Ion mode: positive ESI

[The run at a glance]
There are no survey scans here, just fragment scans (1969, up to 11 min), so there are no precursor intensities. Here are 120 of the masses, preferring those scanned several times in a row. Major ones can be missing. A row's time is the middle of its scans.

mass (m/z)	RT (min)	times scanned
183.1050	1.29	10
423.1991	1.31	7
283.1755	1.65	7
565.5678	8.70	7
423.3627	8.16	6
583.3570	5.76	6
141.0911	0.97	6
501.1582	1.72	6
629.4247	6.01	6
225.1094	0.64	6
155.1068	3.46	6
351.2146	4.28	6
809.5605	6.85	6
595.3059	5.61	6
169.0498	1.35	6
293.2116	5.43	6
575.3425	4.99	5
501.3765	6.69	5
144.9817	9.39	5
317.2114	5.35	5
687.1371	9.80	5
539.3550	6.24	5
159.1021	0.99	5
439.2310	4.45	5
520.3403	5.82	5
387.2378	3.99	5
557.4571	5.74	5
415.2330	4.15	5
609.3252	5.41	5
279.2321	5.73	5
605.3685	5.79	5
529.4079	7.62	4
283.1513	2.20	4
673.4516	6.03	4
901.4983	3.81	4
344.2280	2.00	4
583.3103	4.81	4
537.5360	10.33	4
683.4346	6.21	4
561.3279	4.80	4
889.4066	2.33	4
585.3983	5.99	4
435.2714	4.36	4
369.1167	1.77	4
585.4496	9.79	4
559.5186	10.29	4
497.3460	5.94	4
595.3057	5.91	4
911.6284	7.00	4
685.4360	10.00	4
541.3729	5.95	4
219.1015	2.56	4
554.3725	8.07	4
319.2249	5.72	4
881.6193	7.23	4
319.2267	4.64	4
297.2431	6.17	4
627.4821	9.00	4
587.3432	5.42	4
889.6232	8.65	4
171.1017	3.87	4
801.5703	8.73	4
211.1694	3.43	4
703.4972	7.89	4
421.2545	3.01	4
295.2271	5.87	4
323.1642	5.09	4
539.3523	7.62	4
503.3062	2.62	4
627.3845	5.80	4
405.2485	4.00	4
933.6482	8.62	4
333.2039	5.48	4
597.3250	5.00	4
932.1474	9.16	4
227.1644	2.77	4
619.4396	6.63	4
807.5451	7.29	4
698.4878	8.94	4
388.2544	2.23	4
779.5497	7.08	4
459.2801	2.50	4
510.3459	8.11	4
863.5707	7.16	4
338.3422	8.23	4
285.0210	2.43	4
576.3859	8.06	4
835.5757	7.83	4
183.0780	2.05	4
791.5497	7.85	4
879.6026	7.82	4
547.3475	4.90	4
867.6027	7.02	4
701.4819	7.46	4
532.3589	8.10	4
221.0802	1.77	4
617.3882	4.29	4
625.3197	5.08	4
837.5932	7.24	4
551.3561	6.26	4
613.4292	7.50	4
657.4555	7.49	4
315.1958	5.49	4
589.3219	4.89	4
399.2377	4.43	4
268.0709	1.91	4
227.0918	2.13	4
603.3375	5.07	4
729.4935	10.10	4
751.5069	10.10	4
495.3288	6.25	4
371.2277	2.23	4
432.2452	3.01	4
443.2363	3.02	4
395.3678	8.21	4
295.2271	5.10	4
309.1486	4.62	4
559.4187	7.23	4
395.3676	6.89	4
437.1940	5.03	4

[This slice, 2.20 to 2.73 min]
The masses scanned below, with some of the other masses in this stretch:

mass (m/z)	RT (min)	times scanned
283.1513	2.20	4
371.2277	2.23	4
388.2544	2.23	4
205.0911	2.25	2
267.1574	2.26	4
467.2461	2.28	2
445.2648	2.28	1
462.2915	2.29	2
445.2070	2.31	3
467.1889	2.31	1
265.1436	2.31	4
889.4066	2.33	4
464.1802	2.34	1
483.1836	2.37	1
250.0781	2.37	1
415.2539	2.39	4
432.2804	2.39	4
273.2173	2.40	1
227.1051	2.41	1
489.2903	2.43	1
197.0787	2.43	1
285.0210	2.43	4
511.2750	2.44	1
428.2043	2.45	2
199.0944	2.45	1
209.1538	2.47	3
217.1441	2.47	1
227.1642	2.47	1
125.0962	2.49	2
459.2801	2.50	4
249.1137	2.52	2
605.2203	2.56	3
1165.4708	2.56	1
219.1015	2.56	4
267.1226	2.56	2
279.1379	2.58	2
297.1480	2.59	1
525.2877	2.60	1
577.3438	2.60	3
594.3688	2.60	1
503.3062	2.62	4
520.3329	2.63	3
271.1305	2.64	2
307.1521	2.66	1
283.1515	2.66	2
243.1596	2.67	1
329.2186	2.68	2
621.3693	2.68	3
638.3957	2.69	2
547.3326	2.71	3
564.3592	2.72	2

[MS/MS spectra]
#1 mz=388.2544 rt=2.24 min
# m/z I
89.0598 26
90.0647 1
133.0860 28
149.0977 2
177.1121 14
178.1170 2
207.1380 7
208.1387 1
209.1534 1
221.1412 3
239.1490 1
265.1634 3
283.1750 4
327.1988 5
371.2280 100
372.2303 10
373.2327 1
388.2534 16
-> Best structure, with high confidence: Octaethylene glycol, OCCOCCOCCOCCOCCOCCOCCOCCO (C16H34O9, [M+NH4]+). Estimated probability 0.90.
Assigned peaks:
- m/z 388.2534 precursor
- m/z 371.2280 C16H35O9+ (NH3 lost)
- m/z 283.1750 C12H27O7+ (piece *OCCOCCOCCOCCOCCOCCO)
- m/z 207.1380 C13H19O2+
- m/z 177.1121 C8H17O4+ (piece *CCOCCOCCOCCO)
- m/z 133.0860 C6H13O3+ (piece *CCOCCOCCO)
- m/z 89.0598 C4H9O2+ (piece *CCOCCO)
Structure candidates for C16H34O9 [M+NH4]+, most likely first:
- Octaethylene glycol, OCCOCCOCCOCCOCCOCCOCCOCCO: 90%
- other: 10%

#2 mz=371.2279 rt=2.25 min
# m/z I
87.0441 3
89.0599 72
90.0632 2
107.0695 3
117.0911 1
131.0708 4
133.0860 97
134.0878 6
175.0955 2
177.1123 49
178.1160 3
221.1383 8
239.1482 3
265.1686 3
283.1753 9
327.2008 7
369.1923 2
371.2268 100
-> Appears at about the same time as scan 1, and the two masses fit one molecule, C16H34O9, as [M+NH4]+ there and [M+H]+ here. The ion is then C16H35O9+.
Assigned peaks:
- m/z 371.2268 precursor
- m/z 327.2008 C14H31O8+ (C2H4O lost)
- m/z 283.1753 C12H27O7+ (C4H8O2 lost)
- m/z 221.1383 C10H21O5+ (C6H14O4 lost)
- m/z 177.1123 C8H17O4+ (C8H18O5 lost)
- m/z 133.0860 C6H13O3+
- m/z 131.0708 C6H11O3+
- m/z 89.0599 C4H9O2+

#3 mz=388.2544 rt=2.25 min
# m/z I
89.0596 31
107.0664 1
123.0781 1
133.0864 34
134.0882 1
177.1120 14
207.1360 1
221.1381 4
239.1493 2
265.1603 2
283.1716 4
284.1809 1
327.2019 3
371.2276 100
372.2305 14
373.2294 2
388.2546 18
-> Best structure, with high confidence: Octaethylene glycol, OCCOCCOCCOCCOCCOCCOCCOCCO (C16H34O9, [M+NH4]+). Estimated probability 0.91. Class: Organooxygen compounds.
Assigned peaks:
- m/z 388.2546 precursor
- m/z 371.2276 C16H35O9+ (NH3 lost)
- m/z 177.1120 C8H17O4+ (piece *CCOCCOCCOCCO)
- m/z 133.0864 C6H13O3+ (piece *CCOCCOCCO)
- m/z 89.0596 C4H9O2+ (piece *CCOCCO)
Structure candidates for C16H34O9 [M+NH4]+, most likely first:
- Octaethylene glycol, OCCOCCOCCOCCOCCOCCOCCOCCO: 91%
- other: 9%

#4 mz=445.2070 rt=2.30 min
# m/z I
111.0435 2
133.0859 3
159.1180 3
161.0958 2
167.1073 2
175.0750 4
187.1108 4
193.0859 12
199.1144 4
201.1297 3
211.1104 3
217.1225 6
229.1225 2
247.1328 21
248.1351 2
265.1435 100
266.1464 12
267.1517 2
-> [M+H]+ of C21H32O10; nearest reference CC(C=CC1(O)C2(C)COC1(C)CC(OC1OC(CO)C(O)C(O)C1O)C2)=CC(=O)O, or a close isomer.
Assigned peaks:
- m/z 265.1435 C15H21O4+ (C6H12O6 lost)
- m/z 247.1328 C15H19O3+ (C6H14O7 lost)
- m/z 229.1225 C15H17O2+
- m/z 217.1225 C14H17O2+
- m/z 193.0859 C11H13O3+
- m/z 175.0750 C11H11O2+
- m/z 161.0958 C11H13O+
- m/z 111.0435 C6H7O2+

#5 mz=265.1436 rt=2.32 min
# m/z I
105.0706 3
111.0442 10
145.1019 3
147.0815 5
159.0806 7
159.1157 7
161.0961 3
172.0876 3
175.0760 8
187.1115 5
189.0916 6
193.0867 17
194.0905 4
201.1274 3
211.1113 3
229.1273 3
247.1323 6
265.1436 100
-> The ion is C15H21O4+. Estimated probability 1.00.
Assigned peaks:
- m/z 265.1436 precursor
- m/z 247.1323 C15H19O3+ (H2O lost)
- m/z 211.1113 C15H15O+ (3 H2O lost)
- m/z 201.1274 C14H17O+ (CH2O2 + H2O lost)
- m/z 193.0867 C11H13O3+ (C4H8O lost)
- m/z 189.0916 C12H13O2+ (C3H8O2 lost)
- m/z 187.1115 C13H15O+ (C2H6O3 lost)
- m/z 175.0760 C11H11O2+ (C4H10O2 lost)
- m/z 172.0876 C12H12O+•
- m/z 161.0961 C11H13O+ (C4H8O3 lost)
- m/z 159.0806 C11H11O+ (C4H10O3 lost)
- m/z 147.0815 C10H11O+ (C5H10O3 lost)
- m/z 145.1019 C11H13+ (C4H8O4 lost)
- m/z 111.0442 C6H7O2+ (C9H14O2 lost)
- m/z 105.0706 C8H9+ (C7H12O4 lost)

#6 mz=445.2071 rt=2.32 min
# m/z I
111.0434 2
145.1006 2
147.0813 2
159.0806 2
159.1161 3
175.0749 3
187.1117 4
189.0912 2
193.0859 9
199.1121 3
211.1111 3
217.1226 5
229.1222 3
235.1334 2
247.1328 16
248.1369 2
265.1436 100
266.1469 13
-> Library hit: CC(C=CC1(O)C2(C)COC1(C)CC(OC1OC(CO)C(O)C(O)C1O)C2)=CC(=O)O; C21H32O10; [M+H]+. Regioisomers cannot be ruled out by MS2.
Assigned peaks:
- m/z 265.1436 C15H21O4+ (C6H12O6 lost)
- m/z 247.1328 C15H19O3+ (C6H14O7 lost)
- m/z 235.1334 C14H19O3+
- m/z 229.1222 C15H17O2+
- m/z 217.1226 C14H17O2+
- m/z 211.1111 C15H15O+
- m/z 199.1121 C14H15O+
- m/z 193.0859 C11H13O3+
- m/z 187.1117 C13H15O+
- m/z 111.0434 C6H7O2+

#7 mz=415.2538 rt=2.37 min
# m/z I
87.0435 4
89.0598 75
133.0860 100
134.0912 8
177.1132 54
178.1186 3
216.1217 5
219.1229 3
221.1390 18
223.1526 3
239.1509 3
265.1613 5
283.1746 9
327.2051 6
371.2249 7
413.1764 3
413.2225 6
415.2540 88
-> [M+H]+ of Nonaethylene glycol (C18H38O10); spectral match. OCCOCCOCCOCCOCCOCCOCCOCCOCCO.
Assigned peaks:
- m/z 415.2540 precursor
- m/z 283.1746 C12H27O7+ (piece *OCCOCCOCCOCCOCCOCCO)
- m/z 221.1390 C10H21O5+ (piece *CCOCCOCCOCCOCCO)
- m/z 219.1229 C10H19O5+
- m/z 177.1132 C8H17O4+ (piece *CCOCCOCCOCCO)
- m/z 133.0860 C6H13O3+ (piece *CCOCCOCCO)
- m/z 89.0598 C4H9O2+ (piece *CCOCCO)
- m/z 87.0435 C4H7O2+

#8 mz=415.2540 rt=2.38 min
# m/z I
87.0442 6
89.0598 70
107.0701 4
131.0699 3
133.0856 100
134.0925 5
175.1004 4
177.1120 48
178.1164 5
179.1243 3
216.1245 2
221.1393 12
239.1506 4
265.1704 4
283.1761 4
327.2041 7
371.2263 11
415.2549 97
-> Neutral formula C18H38O10 ([M+H]+); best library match Nonaethylene glycol, SMILES OCCOCCOCCOCCOCCOCCOCCOCCOCCO.
Assigned peaks:
- m/z 371.2263 C16H35O9+ (C2H4O lost)
- m/z 283.1761 C12H27O7+ (piece *OCCOCCOCCOCCOCCOCCO)
- m/z 221.1393 C10H21O5+ (piece *CCOCCOCCOCCOCCO)
- m/z 177.1120 C8H17O4+ (piece *CCOCCOCCOCCO)
- m/z 133.0856 C6H13O3+ (piece *CCOCCOCCO)
- m/z 131.0699 C6H11O3+
- m/z 107.0701 C4H11O3+ (piece *OCCOCCO)
- m/z 89.0598 C4H9O2+ (piece *CCOCCO)
- m/z 87.0442 C4H7O2+

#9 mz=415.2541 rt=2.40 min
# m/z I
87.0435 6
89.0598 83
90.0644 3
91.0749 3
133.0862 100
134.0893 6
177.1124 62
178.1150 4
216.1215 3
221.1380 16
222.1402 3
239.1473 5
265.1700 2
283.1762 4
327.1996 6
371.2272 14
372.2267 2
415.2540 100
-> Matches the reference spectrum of Nonaethylene glycol. Formula C18H38O10, ion [M+H]+, structure OCCOCCOCCOCCOCCOCCOCCOCCOCCO.
Assigned peaks:
- m/z 415.2540 precursor
- m/z 371.2272 C16H35O9+ (C2H4O lost)
- m/z 283.1762 C12H27O7+ (piece *OCCOCCOCCOCCOCCOCCO)
- m/z 221.1380 C10H21O5+ (piece *CCOCCOCCOCCOCCO)
- m/z 177.1124 C8H17O4+ (piece *CCOCCOCCOCCO)
- m/z 133.0862 C6H13O3+ (piece *CCOCCOCCO)
- m/z 91.0749 C4H11O2+ (piece *CCOCCO)
- m/z 89.0598 C4H9O2+ (piece *CCOCCO)
- m/z 87.0435 C4H7O2+

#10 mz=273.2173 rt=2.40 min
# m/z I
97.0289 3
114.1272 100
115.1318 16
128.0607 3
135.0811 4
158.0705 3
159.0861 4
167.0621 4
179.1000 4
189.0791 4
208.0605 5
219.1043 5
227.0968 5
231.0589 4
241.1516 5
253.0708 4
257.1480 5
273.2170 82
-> Fragments with one fitting formula: 114.1272 C7H16N+. Formula candidates: C14H29N2O3+ 0.10.

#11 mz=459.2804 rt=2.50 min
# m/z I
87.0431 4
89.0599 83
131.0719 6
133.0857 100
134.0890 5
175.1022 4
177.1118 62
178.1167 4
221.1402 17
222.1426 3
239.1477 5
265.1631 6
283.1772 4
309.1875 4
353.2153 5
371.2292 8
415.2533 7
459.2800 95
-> decaethylene glycol, C20H42O11, [M+H]+, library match (level 2). SMILES OCCOCCOCCOCCOCCOCCOCCOCCOCCOCCO.
Assigned peaks:
- m/z 459.2800 precursor
- m/z 415.2533 C18H39O10+ (C2H4O lost)
- m/z 371.2292 C16H35O9+ (piece *OCCOCCOCCOCCOCCOCCOCCOCCO)
- m/z 177.1118 C8H17O4+ (piece *CCOCCOCCOCCO)
- m/z 133.0857 C6H13O3+ (piece *CCOCCOCCO)
- m/z 89.0599 C4H9O2+ (piece *CCOCCO)

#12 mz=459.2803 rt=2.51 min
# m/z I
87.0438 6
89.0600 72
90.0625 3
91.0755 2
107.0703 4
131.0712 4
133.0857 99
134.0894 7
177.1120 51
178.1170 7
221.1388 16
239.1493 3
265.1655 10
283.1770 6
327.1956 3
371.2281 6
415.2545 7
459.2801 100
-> Putatively decaethylene glycol (C20H42O11, [M+H]+): OCCOCCOCCOCCOCCOCCOCCOCCOCCOCCO.
Assigned peaks:
- m/z 459.2801 precursor
- m/z 415.2545 C18H39O10+ (C2H4O lost)
- m/z 371.2281 C16H35O9+ (piece *OCCOCCOCCOCCOCCOCCOCCOCCO)
- m/z 265.1655 C12H25O6+ (piece *CCOCCOCCOCCOCCOCCO)
- m/z 239.1493 C10H23O6+ (piece *OCCOCCOCCOCCOCCO)
- m/z 221.1388 C10H21O5+ (piece *CCOCCOCCOCCOCCO)
- m/z 177.1120 C8H17O4+ (piece *CCOCCOCCOCCO)
- m/z 133.0857 C6H13O3+ (piece *CCOCCOCCO)
- m/z 131.0712 C6H11O3+
- m/z 107.0703 C4H11O3+ (piece *OCCOCCO)
- m/z 91.0755 C4H11O2+ (piece *CCOCCO)
- m/z 89.0600 C4H9O2+ (piece *CCOCCO)
- m/z 87.0438 C4H7O2+

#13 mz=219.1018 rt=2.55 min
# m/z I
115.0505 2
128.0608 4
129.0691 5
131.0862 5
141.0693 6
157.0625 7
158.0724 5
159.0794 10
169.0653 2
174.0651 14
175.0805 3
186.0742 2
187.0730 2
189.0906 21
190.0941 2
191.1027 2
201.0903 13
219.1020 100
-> C13H15O3+; most likely C13H14O3 as [M+H]+. No structure assigned. This scan alone may not settle the call. Estimated probability 0.77.
Assigned peaks:
- m/z 219.1020 precursor
- m/z 201.0903 C13H13O2+ (H2O lost)
- m/z 189.0906 C12H13O2+ (CH2O lost)
- m/z 169.0653 C12H9O+
- m/z 158.0724 C11H10O+•
- m/z 141.0693 C11H9+ (C2H6O3 lost)
- m/z 131.0862 C10H11+ (C3H4O3 lost)
- m/z 129.0691 C10H9+ (C3H6O3 lost)

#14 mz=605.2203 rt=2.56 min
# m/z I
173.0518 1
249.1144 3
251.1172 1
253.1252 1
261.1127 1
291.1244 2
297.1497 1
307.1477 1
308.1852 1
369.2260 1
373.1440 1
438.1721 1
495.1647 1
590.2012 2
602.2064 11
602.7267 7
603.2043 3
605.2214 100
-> The ion is C28H38NaO13+. This scan alone may not settle the call.

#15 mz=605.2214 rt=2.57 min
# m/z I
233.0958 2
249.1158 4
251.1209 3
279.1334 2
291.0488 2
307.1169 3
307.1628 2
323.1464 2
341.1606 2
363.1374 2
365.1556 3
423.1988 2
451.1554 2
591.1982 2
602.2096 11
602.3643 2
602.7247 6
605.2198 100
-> The ion is C28H38NaO13+. This scan alone may not settle the call.

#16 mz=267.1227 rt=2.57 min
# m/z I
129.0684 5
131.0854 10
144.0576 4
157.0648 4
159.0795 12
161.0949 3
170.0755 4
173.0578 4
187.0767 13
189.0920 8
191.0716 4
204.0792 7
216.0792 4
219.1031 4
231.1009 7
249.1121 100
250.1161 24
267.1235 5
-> C14H19O5+; most likely C14H18O5 as [M+H]+. No structure assigned. This scan alone may not settle the call. Estimated probability 0.91.
Assigned peaks:
- m/z 267.1235 precursor
- m/z 249.1121 C14H17O4+ (H2O lost)
- m/z 231.1009 C14H15O3+ (2 H2O lost)
- m/z 189.0920 C12H13O2+ (C2H6O3 lost)
- m/z 131.0854 C10H11+ (C4H8O5 lost)

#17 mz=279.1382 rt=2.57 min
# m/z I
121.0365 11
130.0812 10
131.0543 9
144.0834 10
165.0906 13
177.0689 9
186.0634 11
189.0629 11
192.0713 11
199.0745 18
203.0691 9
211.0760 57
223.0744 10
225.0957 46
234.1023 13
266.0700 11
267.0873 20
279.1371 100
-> Ion formula probably C19H19O2+.

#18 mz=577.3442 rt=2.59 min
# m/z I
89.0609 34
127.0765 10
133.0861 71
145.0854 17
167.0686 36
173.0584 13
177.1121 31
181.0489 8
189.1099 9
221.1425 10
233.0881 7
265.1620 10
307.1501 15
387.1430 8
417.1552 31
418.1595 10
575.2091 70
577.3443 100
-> Ion formula probably C25H53O14+. This scan alone may not settle the call.

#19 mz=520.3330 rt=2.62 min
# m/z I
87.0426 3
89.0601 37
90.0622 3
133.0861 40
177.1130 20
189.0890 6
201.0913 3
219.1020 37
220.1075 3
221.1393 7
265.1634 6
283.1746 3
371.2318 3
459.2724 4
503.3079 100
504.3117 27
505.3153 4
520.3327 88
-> Likely undecaethylene glycol, OCCOCCOCCOCCOCCOCCOCCOCCOCCOCCOCCO (C22H46O12, [M+NH4]+). Estimated probability 0.84. Class: Organooxygen compounds.
Assigned peaks:
- m/z 520.3327 precursor
- m/z 503.3079 C22H47O12+ (NH3 lost)
- m/z 221.1393 C10H21O5+ (piece *CCOCCOCCOCCOCCO)
- m/z 219.1020 C13H15O3+
- m/z 177.1130 C8H17O4+ (piece *CCOCCOCCOCCO)
- m/z 133.0861 C6H13O3+ (piece *CCOCCOCCO)
- m/z 89.0601 C4H9O2+ (piece *CCOCCO)
Structure candidates for C22H46O12 [M+NH4]+, most likely first:
- undecaethylene glycol, OCCOCCOCCOCCOCCOCCOCCOCCOCCOCCOCCO: 84%
- other: 16%

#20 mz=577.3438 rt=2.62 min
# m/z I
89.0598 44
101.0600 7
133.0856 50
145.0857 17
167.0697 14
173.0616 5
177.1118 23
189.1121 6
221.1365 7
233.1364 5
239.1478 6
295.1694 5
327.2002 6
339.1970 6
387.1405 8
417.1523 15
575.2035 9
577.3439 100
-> C25H53O14+; most likely C25H52O14 as [M+H]+. No structure assigned. Estimated probability 0.78.
Assigned peaks:
- m/z 577.3439 precursor
- m/z 327.2002 C14H31O8+
- m/z 295.1694 C20H23O2+
- m/z 189.1121 C9H17O4+
- m/z 177.1118 C8H17O4+
- m/z 167.0697 C9H11O3+
- m/z 145.0857 C7H13O3+
- m/z 133.0856 C6H13O3+
- m/z 101.0600 C5H9O2+
- m/z 89.0598 C4H9O2+

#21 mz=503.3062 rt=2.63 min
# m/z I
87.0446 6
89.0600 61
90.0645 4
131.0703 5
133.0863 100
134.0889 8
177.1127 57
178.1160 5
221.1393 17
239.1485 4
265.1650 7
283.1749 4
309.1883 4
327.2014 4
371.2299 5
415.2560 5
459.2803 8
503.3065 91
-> Comes out with scan 19, and together they fit one molecule, C22H46O12, as [M+NH4]+ there and [M+H]+ here. [M+H]+, C22H46O12, OCCOCCOCCOCCOCCOCCOCCOCCOCCOCCOCCO, undecaethylene glycol [level 2].
Assigned peaks:
- m/z 503.3065 precursor
- m/z 459.2803 C20H43O11+ (C2H4O lost)
- m/z 327.2014 C14H31O8+ (piece *OCCOCCOCCOCCOCCOCCOCCO)
- m/z 283.1749 C12H27O7+ (piece *OCCOCCOCCOCCOCCOCCO)
- m/z 265.1650 C12H25O6+ (piece *CCOCCOCCOCCOCCOCCO)
- m/z 239.1485 C10H23O6+ (piece *OCCOCCOCCOCCOCCO)
- m/z 221.1393 C10H21O5+ (piece *CCOCCOCCOCCOCCO)
- m/z 177.1127 C8H17O4+ (piece *CCOCCOCCOCCO)
- m/z 133.0863 C6H13O3+ (piece *CCOCCOCCO)
- m/z 131.0703 C6H11O3+
- m/z 89.0600 C4H9O2+ (piece *CCOCCO)
- m/z 87.0446 C4H7O2+

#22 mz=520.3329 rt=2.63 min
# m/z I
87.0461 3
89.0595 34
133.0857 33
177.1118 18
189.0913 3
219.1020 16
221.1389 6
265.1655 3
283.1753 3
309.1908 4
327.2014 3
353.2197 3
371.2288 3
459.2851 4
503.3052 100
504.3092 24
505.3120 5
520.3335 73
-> Likely undecaethylene glycol, OCCOCCOCCOCCOCCOCCOCCOCCOCCOCCOCCO (C22H46O12, [M+NH4]+). Estimated probability 0.86.
Assigned peaks:
- m/z 520.3335 precursor
- m/z 503.3052 C22H47O12+ (NH3 lost)
- m/z 221.1389 C10H21O5+ (piece *CCOCCOCCOCCOCCO)
- m/z 219.1020 C13H15O3+
- m/z 177.1118 C8H17O4+ (piece *CCOCCOCCOCCO)
- m/z 133.0857 C6H13O3+ (piece *CCOCCOCCO)
- m/z 89.0595 C4H9O2+ (piece *CCOCCO)
Structure candidates for C22H46O12 [M+NH4]+, most likely first:
- undecaethylene glycol, OCCOCCOCCOCCOCCOCCOCCOCCOCCOCCOCCO: 86%
- other: 14%

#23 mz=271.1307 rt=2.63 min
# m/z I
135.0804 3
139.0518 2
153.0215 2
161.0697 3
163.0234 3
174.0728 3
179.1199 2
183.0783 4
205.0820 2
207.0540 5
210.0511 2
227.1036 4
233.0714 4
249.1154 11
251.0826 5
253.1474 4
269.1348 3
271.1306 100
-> Ion formula probably C15H20NaO3+. This scan alone may not settle the call.

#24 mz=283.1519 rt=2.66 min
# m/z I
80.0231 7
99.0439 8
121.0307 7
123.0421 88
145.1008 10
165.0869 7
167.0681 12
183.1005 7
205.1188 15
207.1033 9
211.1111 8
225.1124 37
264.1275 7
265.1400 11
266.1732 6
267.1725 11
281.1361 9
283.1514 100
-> Fragments with one fitting formula: 145.1008 C11H13+.

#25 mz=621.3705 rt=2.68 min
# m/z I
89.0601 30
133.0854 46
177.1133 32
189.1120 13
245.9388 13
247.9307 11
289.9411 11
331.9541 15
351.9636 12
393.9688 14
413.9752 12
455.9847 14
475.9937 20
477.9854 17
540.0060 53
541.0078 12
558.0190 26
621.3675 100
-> C27H57O15+; most likely C27H56O15 as [M+H]+. No structure assigned.

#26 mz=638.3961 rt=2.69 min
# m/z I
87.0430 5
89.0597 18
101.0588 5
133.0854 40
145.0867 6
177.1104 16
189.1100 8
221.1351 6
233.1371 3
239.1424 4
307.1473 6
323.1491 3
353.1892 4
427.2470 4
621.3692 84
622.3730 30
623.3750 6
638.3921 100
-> Elutes with scan 25, and together they fit one molecule, C27H56O15, as [M+H]+ there and [M+NH4]+ here. Going by this scan only: Precursor loses NH3 to 621.3692. Fragments with one fitting formula: 145.0867 C7H13O3+, 89.0597 C4H9O2+. Often a marker: 89.0597 (polyethylene glycol unit); isomers are possible.

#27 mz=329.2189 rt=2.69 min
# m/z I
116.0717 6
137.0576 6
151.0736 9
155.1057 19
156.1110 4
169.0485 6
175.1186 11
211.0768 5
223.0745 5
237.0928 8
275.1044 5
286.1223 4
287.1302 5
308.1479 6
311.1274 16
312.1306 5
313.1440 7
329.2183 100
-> The ion is C15H29N4O4+. This scan alone may not settle the call.

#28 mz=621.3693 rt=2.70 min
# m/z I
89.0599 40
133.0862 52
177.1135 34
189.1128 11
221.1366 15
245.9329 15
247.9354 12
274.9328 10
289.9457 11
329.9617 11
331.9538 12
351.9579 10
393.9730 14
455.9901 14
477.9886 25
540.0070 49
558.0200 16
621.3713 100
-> Tentatively OCCOCCOCCOCCOCCOCCOCCOCCOCCOCCOCCOCOCCOCCO or a related isomer (C27H56O15, [M+H]+).

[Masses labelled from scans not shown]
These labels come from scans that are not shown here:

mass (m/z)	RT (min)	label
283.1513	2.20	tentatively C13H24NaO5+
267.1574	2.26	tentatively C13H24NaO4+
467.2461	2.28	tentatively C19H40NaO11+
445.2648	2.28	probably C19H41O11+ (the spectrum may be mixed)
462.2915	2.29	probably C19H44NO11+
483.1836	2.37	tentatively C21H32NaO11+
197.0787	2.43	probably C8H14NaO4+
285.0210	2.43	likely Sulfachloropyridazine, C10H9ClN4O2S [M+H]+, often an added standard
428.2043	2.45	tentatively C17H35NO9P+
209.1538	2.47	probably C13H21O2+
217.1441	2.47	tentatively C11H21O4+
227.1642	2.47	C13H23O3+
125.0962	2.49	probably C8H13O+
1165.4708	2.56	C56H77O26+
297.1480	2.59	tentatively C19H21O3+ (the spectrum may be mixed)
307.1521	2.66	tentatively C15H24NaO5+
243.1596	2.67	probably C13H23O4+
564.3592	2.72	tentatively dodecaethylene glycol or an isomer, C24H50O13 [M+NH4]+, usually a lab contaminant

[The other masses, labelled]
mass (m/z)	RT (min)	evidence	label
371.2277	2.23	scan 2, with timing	probably [M+H]+ of the molecule that gives 388.2544 (Octaethylene glycol), usually a lab contaminant
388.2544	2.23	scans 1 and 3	Octaethylene glycol, C16H34O9 [M+NH4]+, usually a lab contaminant
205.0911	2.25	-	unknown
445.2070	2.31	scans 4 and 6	putatively CC(C=CC1(O)C2(C)COC1(C)CC(OC1OC(CO)C(O)C(O)C1O)C2)=CC(=O)O or an isomer, C21H32O10 [M+H]+
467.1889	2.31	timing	probably [M+Na]+ of the molecule that gives 445.2070 (C21H32O10)
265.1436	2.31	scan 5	C15H21O4+
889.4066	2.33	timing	probably [2M+H]+ of the molecule that gives 445.2070 (C21H32O10)
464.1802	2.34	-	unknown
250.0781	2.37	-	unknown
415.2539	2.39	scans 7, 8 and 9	putatively Nonaethylene glycol, C18H38O10 [M+H]+, usually a lab contaminant
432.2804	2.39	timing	probably [M+NH4]+ of the molecule that gives 415.2539 (putatively Nonaethylene glycol), usually a lab contaminant
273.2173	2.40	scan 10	unknown
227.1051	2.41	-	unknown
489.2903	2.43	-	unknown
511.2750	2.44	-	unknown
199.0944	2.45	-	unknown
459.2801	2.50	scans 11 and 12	putatively decaethylene glycol, C20H42O11 [M+H]+, usually a lab contaminant
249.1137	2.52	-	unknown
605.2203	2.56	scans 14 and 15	probably C28H38NaO13+
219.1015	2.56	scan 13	probably C13H14O3 [M+H]+
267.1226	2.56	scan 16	probably C14H18O5 [M+H]+
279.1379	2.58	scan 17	tentatively C19H19O2+
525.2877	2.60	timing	probably [M+Na]+ of the molecule that gives 503.3062 (putatively undecaethylene glycol), usually a lab contaminant
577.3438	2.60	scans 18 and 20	probably C25H52O14 [M+H]+
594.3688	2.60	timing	probably [M+NH4]+ of the molecule that gives 577.3438 (C25H52O14)
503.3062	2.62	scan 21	putatively undecaethylene glycol, C22H46O12 [M+H]+, usually a lab contaminant
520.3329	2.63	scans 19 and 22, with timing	probably [M+NH4]+ of the molecule that gives 503.3062 (putatively undecaethylene glycol), usually a lab contaminant
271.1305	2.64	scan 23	tentatively C15H20NaO3+
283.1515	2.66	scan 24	unknown
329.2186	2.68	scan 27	probably C15H29N4O4+
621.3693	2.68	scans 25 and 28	tentatively OCCOCCOCCOCCOCCOCCOCCOCCOCCOCCOCCOCOCCOCCO or an isomer, C27H56O15 [M+H]+, usually a lab contaminant
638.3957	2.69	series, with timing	probably [M+NH4]+ of the molecule that gives 621.3693 (tentatively OCCOCCOCCOCCOCCOCCOCCOCCOCCOCCOCCOCOCCOCCO or an isomer), usually a lab contaminant
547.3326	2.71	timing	probably [M+H]+ of the molecule that gives 564.3592 (tentatively dodecaethylene glycol or an isomer), usually a lab contaminant

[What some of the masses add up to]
- At 2.23 min, 2 masses probably come from one molecule, Octaethylene glycol (C16H34O9), usually a lab contaminant: 388.2544 [M+NH4]+ and 371.2277 [M+H]+.
- At 2.31 min, 3 masses probably come from one molecule, putatively CC(C=CC1(O)C2(C)COC1(C)CC(OC1OC(CO)C(O)C(O)C1O)C2)=CC(=O)O or an isomer (C21H32O10): 445.2070 [M+H]+, 467.1889 [M+Na]+ and 889.4066 [2M+H]+.
- At 2.39 min, 2 masses probably come from one molecule, putatively Nonaethylene glycol (C18H38O10), usually a lab contaminant: 415.2539 [M+H]+ and 432.2804 [M+NH4]+.
- At 2.60 min, 2 masses probably come from one molecule, C25H52O14: 577.3438 [M+H]+ and 594.3688 [M+NH4]+.
- At 2.62 min, 3 masses probably come from one molecule, putatively undecaethylene glycol (C22H46O12), usually a lab contaminant: 503.3062 [M+H]+, 525.2877 [M+Na]+ and 520.3329 [M+NH4]+.
- At 2.68 min, 2 masses probably come from one molecule, tentatively OCCOCCOCCOCCOCCOCCOCCOCCOCCOCCOCCOCOCCOCCO or an isomer (C27H56O15), usually a lab contaminant: 621.3693 [M+H]+ and 638.3957 [M+NH4]+.
- At 2.72 min, 2 masses probably come from one molecule, tentatively dodecaethylene glycol or an isomer (C24H50O13), usually a lab contaminant: 564.3592 [M+NH4]+ and 547.3326 [M+H]+.